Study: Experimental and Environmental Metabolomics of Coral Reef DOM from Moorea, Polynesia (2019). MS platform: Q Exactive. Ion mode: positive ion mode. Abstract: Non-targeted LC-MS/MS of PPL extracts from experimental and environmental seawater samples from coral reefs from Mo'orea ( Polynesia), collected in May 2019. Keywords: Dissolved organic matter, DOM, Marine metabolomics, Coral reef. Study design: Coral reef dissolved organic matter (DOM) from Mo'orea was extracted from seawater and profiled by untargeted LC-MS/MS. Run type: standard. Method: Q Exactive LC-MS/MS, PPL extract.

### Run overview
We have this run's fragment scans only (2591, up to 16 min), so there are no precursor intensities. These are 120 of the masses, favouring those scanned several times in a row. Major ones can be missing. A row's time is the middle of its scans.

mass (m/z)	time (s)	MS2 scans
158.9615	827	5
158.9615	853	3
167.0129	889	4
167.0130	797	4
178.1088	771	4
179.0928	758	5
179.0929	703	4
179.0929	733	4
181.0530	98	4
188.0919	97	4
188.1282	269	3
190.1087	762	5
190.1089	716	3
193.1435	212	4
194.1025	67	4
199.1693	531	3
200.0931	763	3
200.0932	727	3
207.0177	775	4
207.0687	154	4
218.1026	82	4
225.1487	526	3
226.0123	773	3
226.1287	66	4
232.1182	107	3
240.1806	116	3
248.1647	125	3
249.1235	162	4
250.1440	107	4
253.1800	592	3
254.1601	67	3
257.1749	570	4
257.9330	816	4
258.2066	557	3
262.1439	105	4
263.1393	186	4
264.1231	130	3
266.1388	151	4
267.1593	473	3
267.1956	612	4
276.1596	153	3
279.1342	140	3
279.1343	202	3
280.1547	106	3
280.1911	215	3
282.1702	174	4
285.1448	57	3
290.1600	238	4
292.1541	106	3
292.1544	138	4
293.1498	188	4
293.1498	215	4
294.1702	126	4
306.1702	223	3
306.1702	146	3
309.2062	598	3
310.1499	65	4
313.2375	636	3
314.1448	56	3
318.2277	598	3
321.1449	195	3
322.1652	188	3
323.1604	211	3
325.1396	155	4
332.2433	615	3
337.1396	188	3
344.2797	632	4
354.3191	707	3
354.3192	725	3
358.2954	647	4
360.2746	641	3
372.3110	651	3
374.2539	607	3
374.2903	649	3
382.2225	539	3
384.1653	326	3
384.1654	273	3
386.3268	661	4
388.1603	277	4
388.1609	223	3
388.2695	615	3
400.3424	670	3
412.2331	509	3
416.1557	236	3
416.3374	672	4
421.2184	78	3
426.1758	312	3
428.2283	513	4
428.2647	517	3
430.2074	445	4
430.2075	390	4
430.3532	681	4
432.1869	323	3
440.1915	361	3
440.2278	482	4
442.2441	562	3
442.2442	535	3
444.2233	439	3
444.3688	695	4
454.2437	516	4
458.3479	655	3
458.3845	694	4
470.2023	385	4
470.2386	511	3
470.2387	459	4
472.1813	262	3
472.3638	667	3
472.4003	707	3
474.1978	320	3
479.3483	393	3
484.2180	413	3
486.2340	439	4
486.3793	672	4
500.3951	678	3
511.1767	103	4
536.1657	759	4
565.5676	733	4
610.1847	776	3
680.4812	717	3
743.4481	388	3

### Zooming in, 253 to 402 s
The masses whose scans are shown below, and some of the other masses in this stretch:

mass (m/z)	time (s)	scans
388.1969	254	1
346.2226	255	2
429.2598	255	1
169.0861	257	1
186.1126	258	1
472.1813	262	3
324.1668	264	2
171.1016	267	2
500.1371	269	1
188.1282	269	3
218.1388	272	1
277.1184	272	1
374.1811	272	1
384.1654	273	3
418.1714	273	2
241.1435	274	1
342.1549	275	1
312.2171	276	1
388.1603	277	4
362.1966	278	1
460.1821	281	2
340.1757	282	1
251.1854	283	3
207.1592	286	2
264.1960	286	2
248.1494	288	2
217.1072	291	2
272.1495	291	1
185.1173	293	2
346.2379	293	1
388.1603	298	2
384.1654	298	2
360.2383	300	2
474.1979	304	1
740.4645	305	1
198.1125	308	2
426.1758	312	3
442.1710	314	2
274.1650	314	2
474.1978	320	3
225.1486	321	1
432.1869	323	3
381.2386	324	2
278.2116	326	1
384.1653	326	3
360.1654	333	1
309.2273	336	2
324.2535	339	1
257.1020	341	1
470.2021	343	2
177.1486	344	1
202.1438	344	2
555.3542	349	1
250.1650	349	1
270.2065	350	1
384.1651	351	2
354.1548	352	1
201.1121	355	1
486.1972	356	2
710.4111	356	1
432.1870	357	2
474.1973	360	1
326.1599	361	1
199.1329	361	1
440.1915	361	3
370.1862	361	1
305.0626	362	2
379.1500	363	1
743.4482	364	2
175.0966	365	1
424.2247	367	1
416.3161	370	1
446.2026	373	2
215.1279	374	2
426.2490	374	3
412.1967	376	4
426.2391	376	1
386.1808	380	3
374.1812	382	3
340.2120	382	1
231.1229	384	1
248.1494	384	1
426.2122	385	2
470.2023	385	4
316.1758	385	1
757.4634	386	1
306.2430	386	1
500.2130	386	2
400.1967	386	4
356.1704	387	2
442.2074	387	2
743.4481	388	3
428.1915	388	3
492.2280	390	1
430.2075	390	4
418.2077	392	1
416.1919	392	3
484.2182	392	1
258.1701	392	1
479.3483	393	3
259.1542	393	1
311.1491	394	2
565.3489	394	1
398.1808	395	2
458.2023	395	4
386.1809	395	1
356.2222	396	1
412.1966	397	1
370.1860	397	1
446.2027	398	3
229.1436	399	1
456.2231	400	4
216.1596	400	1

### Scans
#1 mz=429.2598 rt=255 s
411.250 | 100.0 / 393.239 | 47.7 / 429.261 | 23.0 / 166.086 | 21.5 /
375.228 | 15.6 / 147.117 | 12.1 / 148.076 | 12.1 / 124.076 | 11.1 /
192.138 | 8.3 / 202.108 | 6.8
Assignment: C21H37N2O7+; most likely C21H36N2O7 as [M+H]+. No structure assigned. Estimated probability 0.98.
Peak formulas, by exact mass:
m/z 124.076 C7H10NO+
m/z 147.117 C11H15+
m/z 148.076 C9H10NO+
m/z 166.086 C9H12NO2+
m/z 192.138 C12H18NO+
m/z 202.108 C9H16NO4+
m/z 375.228 C21H31N2O4+ (3 H2O lost)
m/z 393.239 C21H33N2O5+ (2 H2O lost)
m/z 411.250 C21H35N2O6+ (H2O lost)
m/z 429.261 precursor

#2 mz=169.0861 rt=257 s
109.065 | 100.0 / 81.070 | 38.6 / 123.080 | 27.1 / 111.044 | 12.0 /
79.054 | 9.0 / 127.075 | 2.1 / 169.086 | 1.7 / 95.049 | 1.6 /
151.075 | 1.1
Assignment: Level 3: related to the [M+H-H2O]+ ion of Vanylglycol, COc1cc(C(O)CO)ccc1O, with +H2 (+2.0157 Da). Ion formula C9H13O3+. The link is tentative.
Peak formulas, by exact mass:
m/z 79.054 C6H7+ (C3H6O3 lost)
m/z 81.070 C6H9+ (C3H4O3 lost)
m/z 95.049 C6H7O+ (C3H6O2 lost)
m/z 109.065 C7H9O+ (C2H4O2 lost)
m/z 111.044 C6H7O2+ (C3H6O lost)
m/z 123.080 C8H11O+ (CH2O2 lost)
m/z 127.075 C7H11O2+ (C2H2O lost)
m/z 151.075 C9H11O2+ (H2O lost)
m/z 169.086 precursor

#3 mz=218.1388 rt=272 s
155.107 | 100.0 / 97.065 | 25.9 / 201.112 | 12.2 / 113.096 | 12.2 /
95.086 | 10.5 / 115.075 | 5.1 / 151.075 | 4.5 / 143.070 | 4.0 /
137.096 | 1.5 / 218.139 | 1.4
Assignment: The ion is C10H20NO4+. Estimated probability 1.00.
Peak formulas, by exact mass:
m/z 95.086 C7H11+
m/z 97.065 C6H9O+
m/z 113.096 C7H13O+
m/z 115.075 C6H11O2+
m/z 143.070 C7H11O3+ (C3H9NO lost)
m/z 151.075 C9H11O2+
m/z 155.107 C9H15O2+ (CH5NO2 lost)
m/z 201.112 C10H17O4+ (NH3 lost)
m/z 218.139 precursor

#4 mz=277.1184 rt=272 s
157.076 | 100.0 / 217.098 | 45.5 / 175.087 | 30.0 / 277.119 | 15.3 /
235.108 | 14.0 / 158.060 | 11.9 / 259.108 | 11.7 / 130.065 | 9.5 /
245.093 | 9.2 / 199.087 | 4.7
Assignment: C14H17N2O4+; most likely C14H16N2O4 as [M+H]+. No structure assigned. Estimated probability 0.89.
Chance of each structure for C14H16N2O4 [M+H]+:
COC(=O)C1CC2(O)c3ccccc3NC2N1C(C)=O, p=0.14
COC(=O)C(Cc1c(O)[nH]c2ccccc12)NC(C)=O, p=0.05
methyl 2-acetamido-3-(1-hydroxyindol-3-yl)propanoate, COC(=O)C(Cc1cn(O)c2ccccc12)NC(C)=O, p=0.04
other, p=0.77
Peak formulas, by exact mass:
m/z 130.065 C9H8N+
m/z 157.076 C10H9N2+
m/z 158.060 C10H8NO+
m/z 175.087 C10H11N2O+
m/z 199.087 C12H11N2O+ (C2H6O3 lost)
m/z 217.098 C12H13N2O2+ (C2H4O2 lost)
m/z 235.108 C12H15N2O3+ (C2H2O lost)
m/z 245.093 C13H13N2O3+ (CH4O lost)
m/z 259.108 C14H15N2O3+ (H2O lost)
m/z 277.119 precursor

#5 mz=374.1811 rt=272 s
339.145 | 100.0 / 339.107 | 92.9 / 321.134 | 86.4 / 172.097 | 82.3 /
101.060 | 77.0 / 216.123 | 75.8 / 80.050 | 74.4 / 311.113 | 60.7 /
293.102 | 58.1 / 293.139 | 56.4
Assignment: The ion is C17H28NO8+. Estimated probability 0.98.
Peak formulas, by exact mass:
m/z 101.060 C5H9O2+
m/z 172.097 C8H14NO3+
m/z 216.123 C10H18NO4+
m/z 293.102 C15H17O6+
m/z 293.139 C16H21O5+
m/z 311.113 C15H19O7+
m/z 321.134 C17H21O6+ (2 H2O + NH3 lost)
m/z 339.145 C17H23O7+ (H2O + NH3 lost)

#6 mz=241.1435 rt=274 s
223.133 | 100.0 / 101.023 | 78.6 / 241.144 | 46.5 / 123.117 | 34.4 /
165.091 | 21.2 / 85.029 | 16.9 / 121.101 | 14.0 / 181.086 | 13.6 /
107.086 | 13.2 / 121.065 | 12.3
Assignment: C13H21O4+; most likely C13H20O4 as [M+H]+. No structure assigned. Estimated probability 0.95.
Peak formulas, by exact mass:
m/z 85.029 C4H5O2+
m/z 101.023 C4H5O3+
m/z 107.086 C8H11+
m/z 121.065 C8H9O+
m/z 121.101 C9H13+
m/z 123.117 C9H15+
m/z 165.091 C10H13O2+ (C3H8O2 lost)
m/z 181.086 C10H13O3+ (C3H8O lost)
m/z 223.133 C13H19O3+ (H2O lost)
m/z 241.144 precursor

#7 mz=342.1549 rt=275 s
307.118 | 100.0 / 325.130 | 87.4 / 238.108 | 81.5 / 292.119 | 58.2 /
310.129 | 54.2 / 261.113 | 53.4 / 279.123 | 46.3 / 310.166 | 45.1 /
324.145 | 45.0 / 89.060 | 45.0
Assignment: The ion is C16H24NO7+. Estimated probability 1.00.
Peak formulas, by exact mass:
m/z 89.060 C4H9O2+
m/z 238.108 C12H16NO4+
m/z 261.113 C15H17O4+
m/z 279.123 C15H19O5+ (CH5NO2 lost)
m/z 292.119 C15H18NO5+
m/z 307.118 C16H19O6+ (H2O + NH3 lost)
m/z 310.129 C15H20NO6+ (CH4O lost)
m/z 324.145 C16H22NO6+ (H2O lost)

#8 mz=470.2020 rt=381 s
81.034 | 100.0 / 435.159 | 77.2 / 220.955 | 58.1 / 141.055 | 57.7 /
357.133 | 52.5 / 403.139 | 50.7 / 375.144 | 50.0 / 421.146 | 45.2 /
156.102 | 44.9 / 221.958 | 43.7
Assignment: The ion is C22H32NO10+. Estimated probability 0.99.
Peak formulas, by exact mass:
m/z 81.034 C5H5O+
m/z 141.055 C7H9O3+
m/z 156.102 C8H14NO2+
m/z 357.133 C20H21O6+
m/z 375.144 C20H23O7+
m/z 403.139 C21H23O8+

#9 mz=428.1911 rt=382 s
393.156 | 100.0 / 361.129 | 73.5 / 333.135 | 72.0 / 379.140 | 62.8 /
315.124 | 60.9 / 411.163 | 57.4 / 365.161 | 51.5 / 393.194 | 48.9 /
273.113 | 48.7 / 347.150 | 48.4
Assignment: C20H30NO9+; most likely C20H26O9 as [M+NH4]+. No structure assigned. Estimated probability 0.95.
Peak formulas, by exact mass:
m/z 315.124 C18H19O5+
m/z 347.150 C19H23O6+
m/z 361.129 C19H21O7+
m/z 379.140 C19H23O8+
m/z 393.156 C20H25O8+ (H2O + NH3 lost)

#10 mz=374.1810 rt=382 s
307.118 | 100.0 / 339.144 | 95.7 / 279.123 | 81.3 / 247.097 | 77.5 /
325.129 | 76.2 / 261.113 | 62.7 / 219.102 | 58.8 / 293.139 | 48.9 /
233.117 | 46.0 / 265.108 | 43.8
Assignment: The ion is C17H28NO8+. Estimated probability 1.00.
Peak formulas, by exact mass:
m/z 233.117 C14H17O3+
m/z 247.097 C14H15O4+
m/z 261.113 C15H17O4+
m/z 265.108 C14H17O5+
m/z 279.123 C15H19O5+
m/z 293.139 C16H21O5+
m/z 307.118 C16H19O6+
m/z 325.129 C16H21O7+
m/z 339.144 C17H23O7+ (H2O + NH3 lost)

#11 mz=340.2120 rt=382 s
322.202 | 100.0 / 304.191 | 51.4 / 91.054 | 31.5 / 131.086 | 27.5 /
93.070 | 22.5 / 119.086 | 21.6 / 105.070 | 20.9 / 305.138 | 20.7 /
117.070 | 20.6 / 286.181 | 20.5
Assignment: The ion is C18H30NO5+. Estimated probability 1.00.
Peak formulas, by exact mass:
m/z 91.054 C7H7+
m/z 93.070 C7H9+
m/z 105.070 C8H9+
m/z 117.070 C9H9+
m/z 119.086 C9H11+
m/z 131.086 C10H11+
m/z 286.181 C18H24NO2+ (3 H2O lost)
m/z 304.191 C18H26NO3+ (2 H2O lost)
m/z 322.202 C18H28NO4+ (H2O lost)

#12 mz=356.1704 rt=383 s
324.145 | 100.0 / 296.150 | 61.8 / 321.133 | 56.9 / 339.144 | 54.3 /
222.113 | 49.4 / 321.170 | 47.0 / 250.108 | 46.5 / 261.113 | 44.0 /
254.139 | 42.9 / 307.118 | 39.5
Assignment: The ion is C17H26NO7+. Estimated probability 1.00.
Peak formulas, by exact mass:
m/z 222.113 C12H16NO3+
m/z 250.108 C13H16NO4+
m/z 254.139 C13H20NO4+
m/z 261.113 C15H17O4+
m/z 296.150 C15H22NO5+ (C2H4O2 lost)
m/z 307.118 C16H19O6+
m/z 321.133 C17H21O6+ (H2O + NH3 lost)
m/z 324.145 C16H22NO6+ (CH4O lost)
m/z 339.144 C17H23O7+ (NH3 lost)

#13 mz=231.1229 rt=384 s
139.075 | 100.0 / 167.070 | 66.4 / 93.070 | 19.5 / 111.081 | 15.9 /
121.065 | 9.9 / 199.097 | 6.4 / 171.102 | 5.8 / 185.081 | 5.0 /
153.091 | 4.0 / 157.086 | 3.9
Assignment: C11H19O5+; most likely C11H18O5 as [M+H]+. No structure assigned. Estimated probability 0.99.
Chance of each structure for C11H18O5 [M+H]+:
dimethyl 4-oxononanedioate, COC(=O)CCCCC(=O)CCC(=O)OC, p=0.18
other, p=0.82
Peak formulas, by exact mass:
m/z 93.070 C7H9+
m/z 111.081 C7H11O+
m/z 121.065 C8H9O+
m/z 139.075 C8H11O2+ (C3H8O3 lost)
m/z 153.091 C9H13O2+ (C2H6O3 lost)
m/z 167.070 C9H11O3+
m/z 171.102 C9H15O3+ (C2H4O2 lost)
m/z 185.081 C9H13O4+ (C2H6O lost)
m/z 199.097 C10H15O4+ (CH4O lost)

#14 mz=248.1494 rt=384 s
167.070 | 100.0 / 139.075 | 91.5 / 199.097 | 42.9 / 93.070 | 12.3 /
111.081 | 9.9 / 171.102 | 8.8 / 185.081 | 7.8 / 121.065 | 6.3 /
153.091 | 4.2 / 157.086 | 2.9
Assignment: Appears at about the same time as scan 13, and together they fit one molecule, C11H18O5, as [M+H]+ there and [M+NH4]+ here. That would make the ion C11H22NO5+.
Peak formulas, by exact mass:
m/z 93.070 C7H9+
m/z 111.081 C7H11O+
m/z 121.065 C8H9O+
m/z 139.075 C8H11O2+
m/z 153.091 C9H13O2+
m/z 167.070 C9H11O3+
m/z 171.102 C9H15O3+ (C2H7NO2 lost)
m/z 185.081 C9H13O4+
m/z 199.097 C10H15O4+

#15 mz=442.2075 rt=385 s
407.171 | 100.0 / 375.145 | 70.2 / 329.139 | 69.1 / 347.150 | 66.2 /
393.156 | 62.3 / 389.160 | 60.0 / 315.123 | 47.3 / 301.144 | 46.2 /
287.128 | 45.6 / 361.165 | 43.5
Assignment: C21H32NO9+; most likely C21H28O9 as [M+NH4]+. No structure assigned. Estimated probability 0.98.
Peak formulas, by exact mass:
m/z 301.144 C18H21O4+
m/z 315.123 C18H19O5+
m/z 329.139 C19H21O5+
m/z 347.150 C19H23O6+
m/z 361.165 C20H25O6+
m/z 375.145 C20H23O7+
m/z 389.160 C21H25O7+ (2 H2O + NH3 lost)
m/z 393.156 C20H25O8+
m/z 407.171 C21H27O8+ (H2O + NH3 lost)

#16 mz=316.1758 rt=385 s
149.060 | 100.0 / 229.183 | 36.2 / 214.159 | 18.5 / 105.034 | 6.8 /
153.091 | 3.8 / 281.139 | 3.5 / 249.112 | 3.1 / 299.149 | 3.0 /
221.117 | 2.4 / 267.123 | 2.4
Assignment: C15H26NO6+; most likely C15H22O6 as [M+NH4]+. No structure assigned. Estimated probability 0.99. Likely class: Benzene and substituted derivatives.
Chance of each structure for C15H22O6 [M+NH4]+:
2-[2-[2-(2-hydroxyethoxy)ethoxy]ethoxy]ethyl benzoate, O=C(OCCOCCOCCOCCO)c1ccccc1, p=0.46
other, p=0.54
Peak formulas, by exact mass:
m/z 105.034 C7H5O+
m/z 149.060 C9H9O2+

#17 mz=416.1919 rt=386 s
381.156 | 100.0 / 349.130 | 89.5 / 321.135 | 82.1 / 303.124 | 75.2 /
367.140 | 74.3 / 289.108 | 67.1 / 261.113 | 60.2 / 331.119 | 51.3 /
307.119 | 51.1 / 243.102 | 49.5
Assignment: C19H30NO9+; most likely C19H26O9 as [M+NH4]+. No structure assigned. Estimated probability 0.96.
Peak formulas, by exact mass:
m/z 303.124 C17H19O5+
m/z 307.119 C16H19O6+
m/z 321.135 C17H21O6+
m/z 331.119 C18H19O6+
m/z 349.130 C18H21O7+
m/z 381.156 C19H25O8+ (H2O + NH3 lost)

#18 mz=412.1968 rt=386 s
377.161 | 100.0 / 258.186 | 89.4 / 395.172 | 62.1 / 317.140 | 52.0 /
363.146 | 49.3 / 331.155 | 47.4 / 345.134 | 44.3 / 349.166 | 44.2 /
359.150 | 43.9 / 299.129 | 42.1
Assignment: The ion is C20H30NO8+. Estimated probability 1.00.
Peak formulas, by exact mass:
m/z 258.186 C17H24NO+
m/z 299.129 C18H19O4+
m/z 317.140 C18H21O5+
m/z 331.155 C19H23O5+
m/z 345.134 C19H21O6+
m/z 349.166 C19H25O6+ (CH5NO2 lost)
m/z 359.150 C20H23O6+ (2 H2O + NH3 lost)
m/z 377.161 C20H25O7+ (H2O + NH3 lost)
m/z 395.172 C20H27O8+ (NH3 lost)

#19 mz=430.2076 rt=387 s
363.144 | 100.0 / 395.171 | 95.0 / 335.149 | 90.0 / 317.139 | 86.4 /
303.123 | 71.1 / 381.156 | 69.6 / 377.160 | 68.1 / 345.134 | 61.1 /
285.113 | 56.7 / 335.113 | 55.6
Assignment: C20H32NO9+; most likely C20H28O9 as [M+NH4]+. No structure assigned. Estimated probability 0.95.
Peak formulas, by exact mass:
m/z 285.113 C17H17O4+
m/z 303.123 C17H19O5+
m/z 317.139 C18H21O5+
m/z 335.113 C17H19O7+
m/z 335.149 C18H23O6+
m/z 345.134 C19H21O6+
m/z 363.144 C19H23O7+
m/z 377.160 C20H25O7+ (2 H2O + NH3 lost)
m/z 381.156 C19H25O8+
m/z 395.171 C20H27O8+ (H2O + NH3 lost)

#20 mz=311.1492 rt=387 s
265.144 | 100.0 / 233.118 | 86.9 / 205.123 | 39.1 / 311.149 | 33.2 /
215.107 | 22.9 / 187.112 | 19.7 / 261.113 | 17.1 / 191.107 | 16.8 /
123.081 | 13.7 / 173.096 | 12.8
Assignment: The ion is C16H23O6+. Estimated probability 1.00.
Peak formulas, by exact mass:
m/z 123.081 C8H11O+
m/z 173.096 C12H13O+
m/z 187.112 C13H15O+
m/z 191.107 C12H15O2+
m/z 205.123 C13H17O2+
m/z 215.107 C14H15O2+
m/z 233.118 C14H17O3+ (C2H6O3 lost)
m/z 261.113 C15H17O4+
m/z 265.144 C15H21O4+ (CH2O2 lost)
m/z 311.149 precursor

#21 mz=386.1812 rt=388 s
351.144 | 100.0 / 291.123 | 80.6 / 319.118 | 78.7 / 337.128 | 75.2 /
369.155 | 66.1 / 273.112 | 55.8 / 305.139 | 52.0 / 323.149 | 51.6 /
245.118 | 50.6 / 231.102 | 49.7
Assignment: C18H28NO8+; most likely C18H24O8 as [M+NH4]+. No structure assigned. Estimated probability 0.99.
Peak formulas, by exact mass:
m/z 245.118 C15H17O3+
m/z 273.112 C16H17O4+
m/z 291.123 C16H19O5+
m/z 305.139 C17H21O5+
m/z 319.118 C17H19O6+
m/z 323.149 C17H23O6+ (CH5NO2 lost)
m/z 337.128 C17H21O7+
m/z 351.144 C18H23O7+ (H2O + NH3 lost)
m/z 369.155 C18H25O8+ (NH3 lost)

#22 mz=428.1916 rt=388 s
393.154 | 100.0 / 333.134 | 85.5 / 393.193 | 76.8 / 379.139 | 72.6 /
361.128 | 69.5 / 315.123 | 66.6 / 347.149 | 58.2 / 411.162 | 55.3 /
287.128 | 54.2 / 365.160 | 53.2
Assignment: C20H30NO9+; most likely C20H26O9 as [M+NH4]+. No structure assigned. Estimated probability 0.95.
Peak formulas, by exact mass:
m/z 287.128 C17H19O4+
m/z 315.123 C18H19O5+
m/z 333.134 C18H21O6+
m/z 347.149 C19H23O6+
m/z 361.128 C19H21O7+
m/z 365.160 C19H25O7+ (CH5NO2 lost)
m/z 379.139 C19H23O8+
m/z 393.154 C20H25O8+ (H2O + NH3 lost)

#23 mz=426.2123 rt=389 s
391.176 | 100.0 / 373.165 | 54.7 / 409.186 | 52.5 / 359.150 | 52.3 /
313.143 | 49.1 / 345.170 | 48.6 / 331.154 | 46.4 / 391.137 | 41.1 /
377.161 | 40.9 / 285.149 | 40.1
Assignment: C21H32NO8+; most likely C21H28O8 as [M+NH4]+. No structure assigned. Estimated probability 0.97.
Peak formulas, by exact mass:
m/z 285.149 C18H21O3+
m/z 313.143 C19H21O4+
m/z 331.154 C19H23O5+
m/z 345.170 C20H25O5+
m/z 359.150 C20H23O6+
m/z 373.165 C21H25O6+ (2 H2O + NH3 lost)
m/z 377.161 C20H25O7+
m/z 391.176 C21H27O7+ (H2O + NH3 lost)
m/z 409.186 C21H29O8+ (NH3 lost)

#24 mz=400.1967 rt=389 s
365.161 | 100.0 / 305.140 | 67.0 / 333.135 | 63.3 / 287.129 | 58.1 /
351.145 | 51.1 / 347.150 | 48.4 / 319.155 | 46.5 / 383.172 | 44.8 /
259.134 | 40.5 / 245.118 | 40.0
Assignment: C19H30NO8+; most likely C19H26O8 as [M+NH4]+. No structure assigned. Estimated probability 0.99.
Peak formulas, by exact mass:
m/z 259.134 C16H19O3+
m/z 287.129 C17H19O4+
m/z 347.150 C19H23O6+ (2 H2O + NH3 lost)
m/z 365.161 C19H25O7+ (H2O + NH3 lost)

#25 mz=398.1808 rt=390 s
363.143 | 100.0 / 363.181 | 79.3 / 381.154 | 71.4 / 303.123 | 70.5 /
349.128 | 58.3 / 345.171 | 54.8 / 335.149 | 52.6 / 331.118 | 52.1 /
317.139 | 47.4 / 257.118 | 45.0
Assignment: The ion is C19H28NO8+. Estimated probability 1.00.
Peak formulas, by exact mass:
m/z 257.118 C16H17O3+
m/z 303.123 C17H19O5+
m/z 317.139 C18H21O5+
m/z 331.118 C18H19O6+
m/z 335.149 C18H23O6+ (CH5NO2 lost)
m/z 349.128 C18H21O7+
m/z 363.143 C19H23O7+ (H2O + NH3 lost)
m/z 381.154 C19H25O8+ (NH3 lost)

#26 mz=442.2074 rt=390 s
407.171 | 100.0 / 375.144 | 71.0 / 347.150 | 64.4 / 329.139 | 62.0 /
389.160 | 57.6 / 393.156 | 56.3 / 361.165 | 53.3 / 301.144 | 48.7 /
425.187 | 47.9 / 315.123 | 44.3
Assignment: C21H32NO9+; most likely C21H28O9 as [M+NH4]+. No structure assigned. Estimated probability 0.98.
Peak formulas, by exact mass:
m/z 301.144 C18H21O4+
m/z 315.123 C18H19O5+
m/z 329.139 C19H21O5+
m/z 347.150 C19H23O6+
m/z 361.165 C20H25O6+
m/z 375.144 C20H23O7+
m/z 389.160 C21H25O7+ (2 H2O + NH3 lost)
m/z 393.156 C20H25O8+
m/z 407.171 C21H27O8+ (H2O + NH3 lost)

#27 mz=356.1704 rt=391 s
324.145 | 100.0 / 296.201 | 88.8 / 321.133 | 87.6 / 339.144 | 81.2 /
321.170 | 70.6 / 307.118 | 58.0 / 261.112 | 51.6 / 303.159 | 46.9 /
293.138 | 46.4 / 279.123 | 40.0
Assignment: The ion is C17H26NO7+. Estimated probability 0.99.
Peak formulas, by exact mass:
m/z 261.112 C15H17O4+
m/z 279.123 C15H19O5+ (C2H7NO2 lost)
m/z 293.138 C16H21O5+ (CH5NO2 lost)
m/z 307.118 C16H19O6+
m/z 321.133 C17H21O6+ (H2O + NH3 lost)
m/z 324.145 C16H22NO6+ (CH4O lost)
m/z 339.144 C17H23O7+ (NH3 lost)

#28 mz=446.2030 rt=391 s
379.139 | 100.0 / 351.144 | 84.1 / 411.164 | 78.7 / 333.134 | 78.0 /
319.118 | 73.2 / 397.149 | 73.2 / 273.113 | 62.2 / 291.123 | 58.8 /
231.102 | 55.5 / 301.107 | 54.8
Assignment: C20H32NO10+; most likely C20H28O10 as [M+NH4]+. No structure assigned. Estimated probability 0.95.
Peak formulas, by exact mass:
m/z 231.102 C14H15O3+
m/z 301.107 C17H17O5+
m/z 319.118 C17H19O6+
m/z 333.134 C18H21O6+
m/z 351.144 C18H23O7+
m/z 379.139 C19H23O8+
m/z 397.149 C19H25O9+
m/z 411.164 C20H27O9+ (H2O + NH3 lost)

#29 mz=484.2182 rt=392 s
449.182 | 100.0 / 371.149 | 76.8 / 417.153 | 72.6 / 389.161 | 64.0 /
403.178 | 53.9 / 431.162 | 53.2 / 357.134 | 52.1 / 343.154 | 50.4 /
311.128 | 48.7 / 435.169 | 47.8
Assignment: C23H34NO10+; most likely C23H30O10 as [M+NH4]+. No structure assigned. Estimated probability 0.96.
Peak formulas, by exact mass:
m/z 343.154 C20H23O5+
m/z 357.134 C20H21O6+
m/z 371.149 C21H23O6+
m/z 449.182 C23H29O9+ (H2O + NH3 lost)

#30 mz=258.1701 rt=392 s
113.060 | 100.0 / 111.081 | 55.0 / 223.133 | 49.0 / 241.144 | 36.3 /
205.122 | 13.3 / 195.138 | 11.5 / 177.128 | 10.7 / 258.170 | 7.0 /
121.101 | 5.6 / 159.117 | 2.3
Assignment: The ion is C13H24NO4+. Estimated probability 1.00. Likely class: Lactones.
Peak formulas, by exact mass:
m/z 111.081 C7H11O+
m/z 113.060 C6H9O2+
m/z 121.101 C9H13+
m/z 177.128 C12H17O+
m/z 195.138 C12H19O2+ (CH5NO2 lost)
m/z 205.122 C13H17O2+ (2 H2O + NH3 lost)
m/z 223.133 C13H19O3+ (H2O + NH3 lost)
m/z 241.144 C13H21O4+ (NH3 lost)
m/z 258.170 precursor

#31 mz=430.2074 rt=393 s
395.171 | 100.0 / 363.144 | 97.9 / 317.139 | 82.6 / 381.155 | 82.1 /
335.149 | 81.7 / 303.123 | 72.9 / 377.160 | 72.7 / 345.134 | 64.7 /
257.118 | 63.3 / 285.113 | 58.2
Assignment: C20H32NO9+; most likely C20H28O9 as [M+NH4]+. No structure assigned. Estimated probability 1.00.
Peak formulas, by exact mass:
m/z 285.113 C17H17O4+
m/z 303.123 C17H19O5+
m/z 317.139 C18H21O5+
m/z 335.149 C18H23O6+
m/z 345.134 C19H21O6+
m/z 363.144 C19H23O7+
m/z 377.160 C20H25O7+ (2 H2O + NH3 lost)
m/z 381.155 C19H25O8+
m/z 395.171 C20H27O8+ (H2O + NH3 lost)

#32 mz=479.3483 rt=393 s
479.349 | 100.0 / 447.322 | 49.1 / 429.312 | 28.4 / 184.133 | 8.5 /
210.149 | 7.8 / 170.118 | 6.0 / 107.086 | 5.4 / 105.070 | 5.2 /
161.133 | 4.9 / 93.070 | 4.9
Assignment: C27H47N2O5+; most likely C27H46N2O5 as [M+H]+. No structure assigned. Estimated probability 0.97.
Peak formulas, by exact mass:
m/z 93.070 C7H9+
m/z 105.070 C8H9+
m/z 107.086 C8H11+
m/z 161.133 C12H17+
m/z 170.118 C9H16NO2+
m/z 184.133 C10H18NO2+
m/z 210.149 C12H20NO2+
m/z 429.312 C26H41N2O3+
m/z 447.322 C26H43N2O4+ (CH4O lost)
m/z 479.349 precursor

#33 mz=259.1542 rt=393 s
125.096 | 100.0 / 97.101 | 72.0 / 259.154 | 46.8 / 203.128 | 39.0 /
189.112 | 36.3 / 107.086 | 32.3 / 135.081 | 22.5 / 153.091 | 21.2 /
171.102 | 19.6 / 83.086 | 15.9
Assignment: The ion is C13H23O5+. Estimated probability 1.00.
Peak formulas, by exact mass:
m/z 83.086 C6H11+
m/z 97.101 C7H13+
m/z 107.086 C8H11+
m/z 125.096 C8H13O+
m/z 135.081 C9H11O+
m/z 153.091 C9H13O2+
m/z 171.102 C9H15O3+ (C4H8O2 lost)
m/z 189.112 C9H17O4+ (C4H6O lost)
m/z 203.128 C10H19O4+ (C3H4O lost)
m/z 259.154 precursor

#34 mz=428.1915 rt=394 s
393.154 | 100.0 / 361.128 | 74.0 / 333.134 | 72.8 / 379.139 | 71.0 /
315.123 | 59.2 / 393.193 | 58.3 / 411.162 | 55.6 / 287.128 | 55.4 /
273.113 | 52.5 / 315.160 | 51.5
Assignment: C20H30NO9+; most likely C20H26O9 as [M+NH4]+. No structure assigned. Estimated probability 0.95.
Peak formulas, by exact mass:
m/z 287.128 C17H19O4+
m/z 315.123 C18H19O5+
m/z 315.160 C19H23O4+
m/z 333.134 C18H21O6+
m/z 361.128 C19H21O7+
m/z 379.139 C19H23O8+
m/z 393.154 C20H25O8+ (H2O + NH3 lost)

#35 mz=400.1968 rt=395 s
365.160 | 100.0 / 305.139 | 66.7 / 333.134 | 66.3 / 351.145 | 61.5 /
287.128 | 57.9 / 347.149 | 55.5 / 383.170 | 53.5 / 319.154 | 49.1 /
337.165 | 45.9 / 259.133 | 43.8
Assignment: The ion is C19H30NO8+. Estimated probability 1.00.
Peak formulas, by exact mass:
m/z 259.133 C16H19O3+
m/z 287.128 C17H19O4+
m/z 305.139 C17H21O5+
m/z 319.154 C18H23O5+
m/z 333.134 C18H21O6+
m/z 337.165 C18H25O6+ (CH5NO2 lost)
m/z 347.149 C19H23O6+ (2 H2O + NH3 lost)
m/z 351.145 C18H23O7+
m/z 365.160 C19H25O7+ (H2O + NH3 lost)
m/z 383.170 C19H27O8+ (NH3 lost)

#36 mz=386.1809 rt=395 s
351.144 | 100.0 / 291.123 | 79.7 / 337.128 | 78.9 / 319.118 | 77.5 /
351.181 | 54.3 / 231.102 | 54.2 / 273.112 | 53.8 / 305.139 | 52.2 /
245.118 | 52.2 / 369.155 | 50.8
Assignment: C18H28NO8+; most likely C18H24O8 as [M+NH4]+. No structure assigned. Estimated probability 0.98.
Peak formulas, by exact mass:
m/z 245.118 C15H17O3+
m/z 273.112 C16H17O4+
m/z 291.123 C16H19O5+
m/z 305.139 C17H21O5+
m/z 319.118 C17H19O6+
m/z 337.128 C17H21O7+
m/z 351.144 C18H23O7+ (H2O + NH3 lost)
m/z 369.155 C18H25O8+ (NH3 lost)

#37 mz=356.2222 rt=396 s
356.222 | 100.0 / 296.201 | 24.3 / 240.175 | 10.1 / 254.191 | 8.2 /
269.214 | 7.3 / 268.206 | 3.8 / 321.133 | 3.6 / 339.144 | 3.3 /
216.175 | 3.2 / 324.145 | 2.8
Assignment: The ion is C22H30NO3+. Estimated probability 0.91.
Peak formulas, by exact mass:
m/z 216.175 C15H22N+
m/z 240.175 C17H22N+
m/z 254.191 C18H24N+
m/z 268.206 C19H26N+ (C3H4O3 lost)
m/z 269.214 C19H27N+•
m/z 296.201 C20H26NO+ (C2H4O2 lost)
m/z 356.222 precursor

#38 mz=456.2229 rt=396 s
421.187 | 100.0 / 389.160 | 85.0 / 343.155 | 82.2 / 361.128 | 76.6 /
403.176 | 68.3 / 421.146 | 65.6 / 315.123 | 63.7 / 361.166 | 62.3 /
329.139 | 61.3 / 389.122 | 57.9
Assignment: C22H34NO9+; most likely C22H30O9 as [M+NH4]+. No structure assigned. Estimated probability 0.99.
Peak formulas, by exact mass:
m/z 329.139 C19H21O5+
m/z 343.155 C20H23O5+
m/z 361.128 C19H21O7+
m/z 361.166 C20H25O6+
m/z 389.160 C21H25O7+
m/z 403.176 C22H27O7+ (2 H2O + NH3 lost)
m/z 421.187 C22H29O8+ (H2O + NH3 lost)

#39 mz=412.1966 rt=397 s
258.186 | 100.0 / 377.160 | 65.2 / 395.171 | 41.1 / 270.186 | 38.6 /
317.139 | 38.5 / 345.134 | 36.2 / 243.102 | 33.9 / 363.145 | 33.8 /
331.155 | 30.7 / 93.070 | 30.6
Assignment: The ion is C20H30NO8+. Estimated probability 1.00.
Peak formulas, by exact mass:
m/z 93.070 C7H9+
m/z 258.186 C17H24NO+
m/z 270.186 C18H24NO+
m/z 317.139 C18H21O5+
m/z 331.155 C19H23O5+
m/z 345.134 C19H21O6+
m/z 363.145 C19H23O7+
m/z 377.160 C20H25O7+ (H2O + NH3 lost)
m/z 395.171 C20H27O8+ (NH3 lost)

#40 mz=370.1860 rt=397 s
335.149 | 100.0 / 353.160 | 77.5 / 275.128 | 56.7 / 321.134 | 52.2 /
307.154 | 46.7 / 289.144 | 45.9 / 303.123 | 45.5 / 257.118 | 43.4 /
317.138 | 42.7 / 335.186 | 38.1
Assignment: The ion is C18H28NO7+. Estimated probability 1.00.
Peak formulas, by exact mass:
m/z 257.118 C16H17O3+
m/z 275.128 C16H19O4+
m/z 289.144 C17H21O4+
m/z 303.123 C17H19O5+
m/z 307.154 C17H23O5+ (CH5NO2 lost)
m/z 317.138 C18H21O5+ (2 H2O + NH3 lost)
m/z 321.134 C17H21O6+
m/z 335.149 C18H23O6+ (H2O + NH3 lost)
m/z 353.160 C18H25O7+ (NH3 lost)

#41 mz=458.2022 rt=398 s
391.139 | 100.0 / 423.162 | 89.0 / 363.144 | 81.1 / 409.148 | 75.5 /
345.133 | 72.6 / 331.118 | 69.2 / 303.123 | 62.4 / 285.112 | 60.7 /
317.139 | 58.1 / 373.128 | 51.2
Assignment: C21H32NO10+; most likely C21H28O10 as [M+NH4]+. No structure assigned. Estimated probability 0.95.
Peak formulas, by exact mass:
m/z 317.139 C18H21O5+
m/z 331.118 C18H19O6+
m/z 345.133 C19H21O6+
m/z 363.144 C19H23O7+
m/z 373.128 C20H21O7+
m/z 391.139 C20H23O8+

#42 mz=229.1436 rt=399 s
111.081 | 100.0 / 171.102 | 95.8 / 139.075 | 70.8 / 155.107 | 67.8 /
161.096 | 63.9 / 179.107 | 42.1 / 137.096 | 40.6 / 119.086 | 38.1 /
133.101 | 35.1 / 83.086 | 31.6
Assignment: C12H21O4+; most likely C12H20O4 as [M+H]+. No structure assigned. Estimated probability 0.90.
Peak formulas, by exact mass:
m/z 83.086 C6H11+
m/z 111.081 C7H11O+
m/z 119.086 C9H11+
m/z 133.101 C10H13+
m/z 137.096 C9H13O+ (C3H8O3 lost)
m/z 139.075 C8H11O2+ (C4H10O2 lost)
m/z 155.107 C9H15O2+ (C3H6O2 lost)
m/z 161.096 C11H13O+
m/z 171.102 C9H15O3+ (C3H6O lost)
m/z 179.107 C11H15O2+

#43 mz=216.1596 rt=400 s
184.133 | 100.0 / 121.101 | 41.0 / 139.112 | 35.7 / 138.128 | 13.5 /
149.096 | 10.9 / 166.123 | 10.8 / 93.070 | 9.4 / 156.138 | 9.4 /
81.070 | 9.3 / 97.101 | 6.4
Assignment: C11H22NO3+; most likely C11H21NO3 as [M+H]+. No structure assigned. Estimated probability 1.00. Likely class: Fatty Acyls.
Peak formulas, by exact mass:
m/z 81.070 C6H9+
m/z 93.070 C7H9+
m/z 97.101 C7H13+
m/z 121.101 C9H13+
m/z 138.128 C9H16N+ (C2H6O3 lost)
m/z 139.112 C9H15O+ (C2H7NO2 lost)
m/z 149.096 C10H13O+
m/z 156.138 C9H18NO+ (C2H4O2 lost)
m/z 166.123 C10H16NO+
m/z 184.133 C10H18NO2+ (CH4O lost)

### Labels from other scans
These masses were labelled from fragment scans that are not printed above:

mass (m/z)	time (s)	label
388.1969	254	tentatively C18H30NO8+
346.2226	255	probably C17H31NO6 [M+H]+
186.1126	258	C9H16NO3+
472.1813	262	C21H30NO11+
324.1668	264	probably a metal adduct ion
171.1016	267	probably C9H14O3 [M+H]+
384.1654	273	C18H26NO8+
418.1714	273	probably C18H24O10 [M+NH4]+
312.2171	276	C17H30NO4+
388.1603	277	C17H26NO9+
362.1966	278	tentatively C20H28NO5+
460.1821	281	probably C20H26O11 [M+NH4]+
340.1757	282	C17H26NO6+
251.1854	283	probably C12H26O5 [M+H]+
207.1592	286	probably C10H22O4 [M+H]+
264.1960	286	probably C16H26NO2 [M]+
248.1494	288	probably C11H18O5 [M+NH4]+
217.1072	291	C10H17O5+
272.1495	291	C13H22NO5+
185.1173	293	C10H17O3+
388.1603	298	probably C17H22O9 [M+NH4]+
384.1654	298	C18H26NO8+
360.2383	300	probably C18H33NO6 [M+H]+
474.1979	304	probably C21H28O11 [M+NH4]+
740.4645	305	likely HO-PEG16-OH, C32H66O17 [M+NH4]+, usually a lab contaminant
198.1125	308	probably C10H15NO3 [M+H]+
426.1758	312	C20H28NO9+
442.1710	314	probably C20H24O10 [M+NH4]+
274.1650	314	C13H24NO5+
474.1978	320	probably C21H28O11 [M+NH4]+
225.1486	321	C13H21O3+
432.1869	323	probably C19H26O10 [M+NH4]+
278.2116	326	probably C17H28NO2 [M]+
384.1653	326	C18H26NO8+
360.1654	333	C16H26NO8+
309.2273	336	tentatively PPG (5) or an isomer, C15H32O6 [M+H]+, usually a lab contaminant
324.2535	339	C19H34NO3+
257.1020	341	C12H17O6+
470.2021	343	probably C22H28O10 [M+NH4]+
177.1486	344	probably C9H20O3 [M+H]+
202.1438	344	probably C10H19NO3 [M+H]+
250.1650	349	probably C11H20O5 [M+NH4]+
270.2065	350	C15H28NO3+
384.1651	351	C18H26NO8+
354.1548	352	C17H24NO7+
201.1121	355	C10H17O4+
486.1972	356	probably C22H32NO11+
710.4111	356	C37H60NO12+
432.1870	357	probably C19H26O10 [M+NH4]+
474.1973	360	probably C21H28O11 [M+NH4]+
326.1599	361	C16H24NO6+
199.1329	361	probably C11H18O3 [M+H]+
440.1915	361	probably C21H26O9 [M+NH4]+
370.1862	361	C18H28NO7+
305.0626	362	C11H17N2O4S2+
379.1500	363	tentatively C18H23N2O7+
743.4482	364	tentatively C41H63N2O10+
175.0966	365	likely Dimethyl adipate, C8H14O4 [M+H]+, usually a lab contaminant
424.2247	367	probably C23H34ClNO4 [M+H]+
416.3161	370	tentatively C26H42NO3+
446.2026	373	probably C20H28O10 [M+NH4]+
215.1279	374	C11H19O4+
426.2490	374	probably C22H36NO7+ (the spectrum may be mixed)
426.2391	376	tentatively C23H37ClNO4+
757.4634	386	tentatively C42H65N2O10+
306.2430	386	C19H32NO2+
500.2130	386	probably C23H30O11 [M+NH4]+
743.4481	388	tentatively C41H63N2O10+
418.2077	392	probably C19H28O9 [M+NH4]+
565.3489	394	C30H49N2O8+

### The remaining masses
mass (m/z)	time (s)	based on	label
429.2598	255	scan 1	probably C21H36N2O7 [M+H]+
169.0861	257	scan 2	C9H13O3+
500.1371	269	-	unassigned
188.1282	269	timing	probably [M+NH4]+ of the molecule that gives 171.1016 (C9H14O3)
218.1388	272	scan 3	C10H20NO4+
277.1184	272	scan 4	probably C14H16N2O4 [M+H]+
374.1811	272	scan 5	C17H28NO8+
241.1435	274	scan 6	probably C13H20O4 [M+H]+
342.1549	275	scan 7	C16H24NO7+
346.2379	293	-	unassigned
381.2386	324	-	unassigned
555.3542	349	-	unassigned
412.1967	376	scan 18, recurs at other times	C20H30NO8+ (perhaps background, or a peak's tail)
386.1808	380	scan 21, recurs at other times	probably C18H24O8 [M+NH4]+ (perhaps background, or a peak's tail)
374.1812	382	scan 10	C17H28NO8+
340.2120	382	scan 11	C18H30NO5+
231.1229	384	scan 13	probably C11H18O5 [M+H]+
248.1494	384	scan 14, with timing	probably [M+NH4]+ of the molecule that gives 231.1229 (C11H18O5)
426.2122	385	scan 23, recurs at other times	probably C21H28O8 [M+NH4]+ (perhaps background, or a peak's tail)
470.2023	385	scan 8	C22H32NO10+
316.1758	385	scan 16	probably C15H22O6 [M+NH4]+
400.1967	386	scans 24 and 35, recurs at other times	probably C19H26O8 [M+NH4]+ (perhaps background, or a peak's tail)
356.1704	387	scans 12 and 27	C17H26NO7+
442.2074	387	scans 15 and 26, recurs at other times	probably C21H28O9 [M+NH4]+ (perhaps background, or a peak's tail)
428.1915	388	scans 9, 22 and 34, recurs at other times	probably C20H26O9 [M+NH4]+ (perhaps background, or a peak's tail)
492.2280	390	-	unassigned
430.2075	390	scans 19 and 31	probably C20H28O9 [M+NH4]+
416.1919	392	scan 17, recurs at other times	probably C19H26O9 [M+NH4]+ (perhaps background, or a peak's tail)
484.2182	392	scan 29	probably C23H30O10 [M+NH4]+
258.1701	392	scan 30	C13H24NO4+
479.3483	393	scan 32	probably C27H46N2O5 [M+H]+
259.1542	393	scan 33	C13H23O5+
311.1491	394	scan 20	C16H23O6+
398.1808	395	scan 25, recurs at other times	C19H28NO8+ (perhaps background, or a peak's tail)
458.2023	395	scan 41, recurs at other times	probably C21H28O10 [M+NH4]+ (perhaps background, or a peak's tail)
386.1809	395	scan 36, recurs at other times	probably C18H24O8 [M+NH4]+ (perhaps background, or a peak's tail)
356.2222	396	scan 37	C22H30NO3+
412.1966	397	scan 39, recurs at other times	C20H30NO8+ (perhaps background, or a peak's tail)
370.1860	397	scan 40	C18H28NO7+
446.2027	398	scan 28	probably C20H28O10 [M+NH4]+
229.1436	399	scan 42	probably C12H20O4 [M+H]+
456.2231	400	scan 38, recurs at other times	probably C22H30O9 [M+NH4]+ (perhaps background, or a peak's tail)
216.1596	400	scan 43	probably C11H21NO3 [M+H]+

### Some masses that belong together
- At 267 s, 2 masses probably come from one molecule, C9H14O3: 171.1016 [M+H]+ and 188.1282 [M+NH4]+.
- At 384 s, 2 masses probably come from one molecule, C11H18O5: 231.1229 [M+H]+ and 248.1494 [M+NH4]+.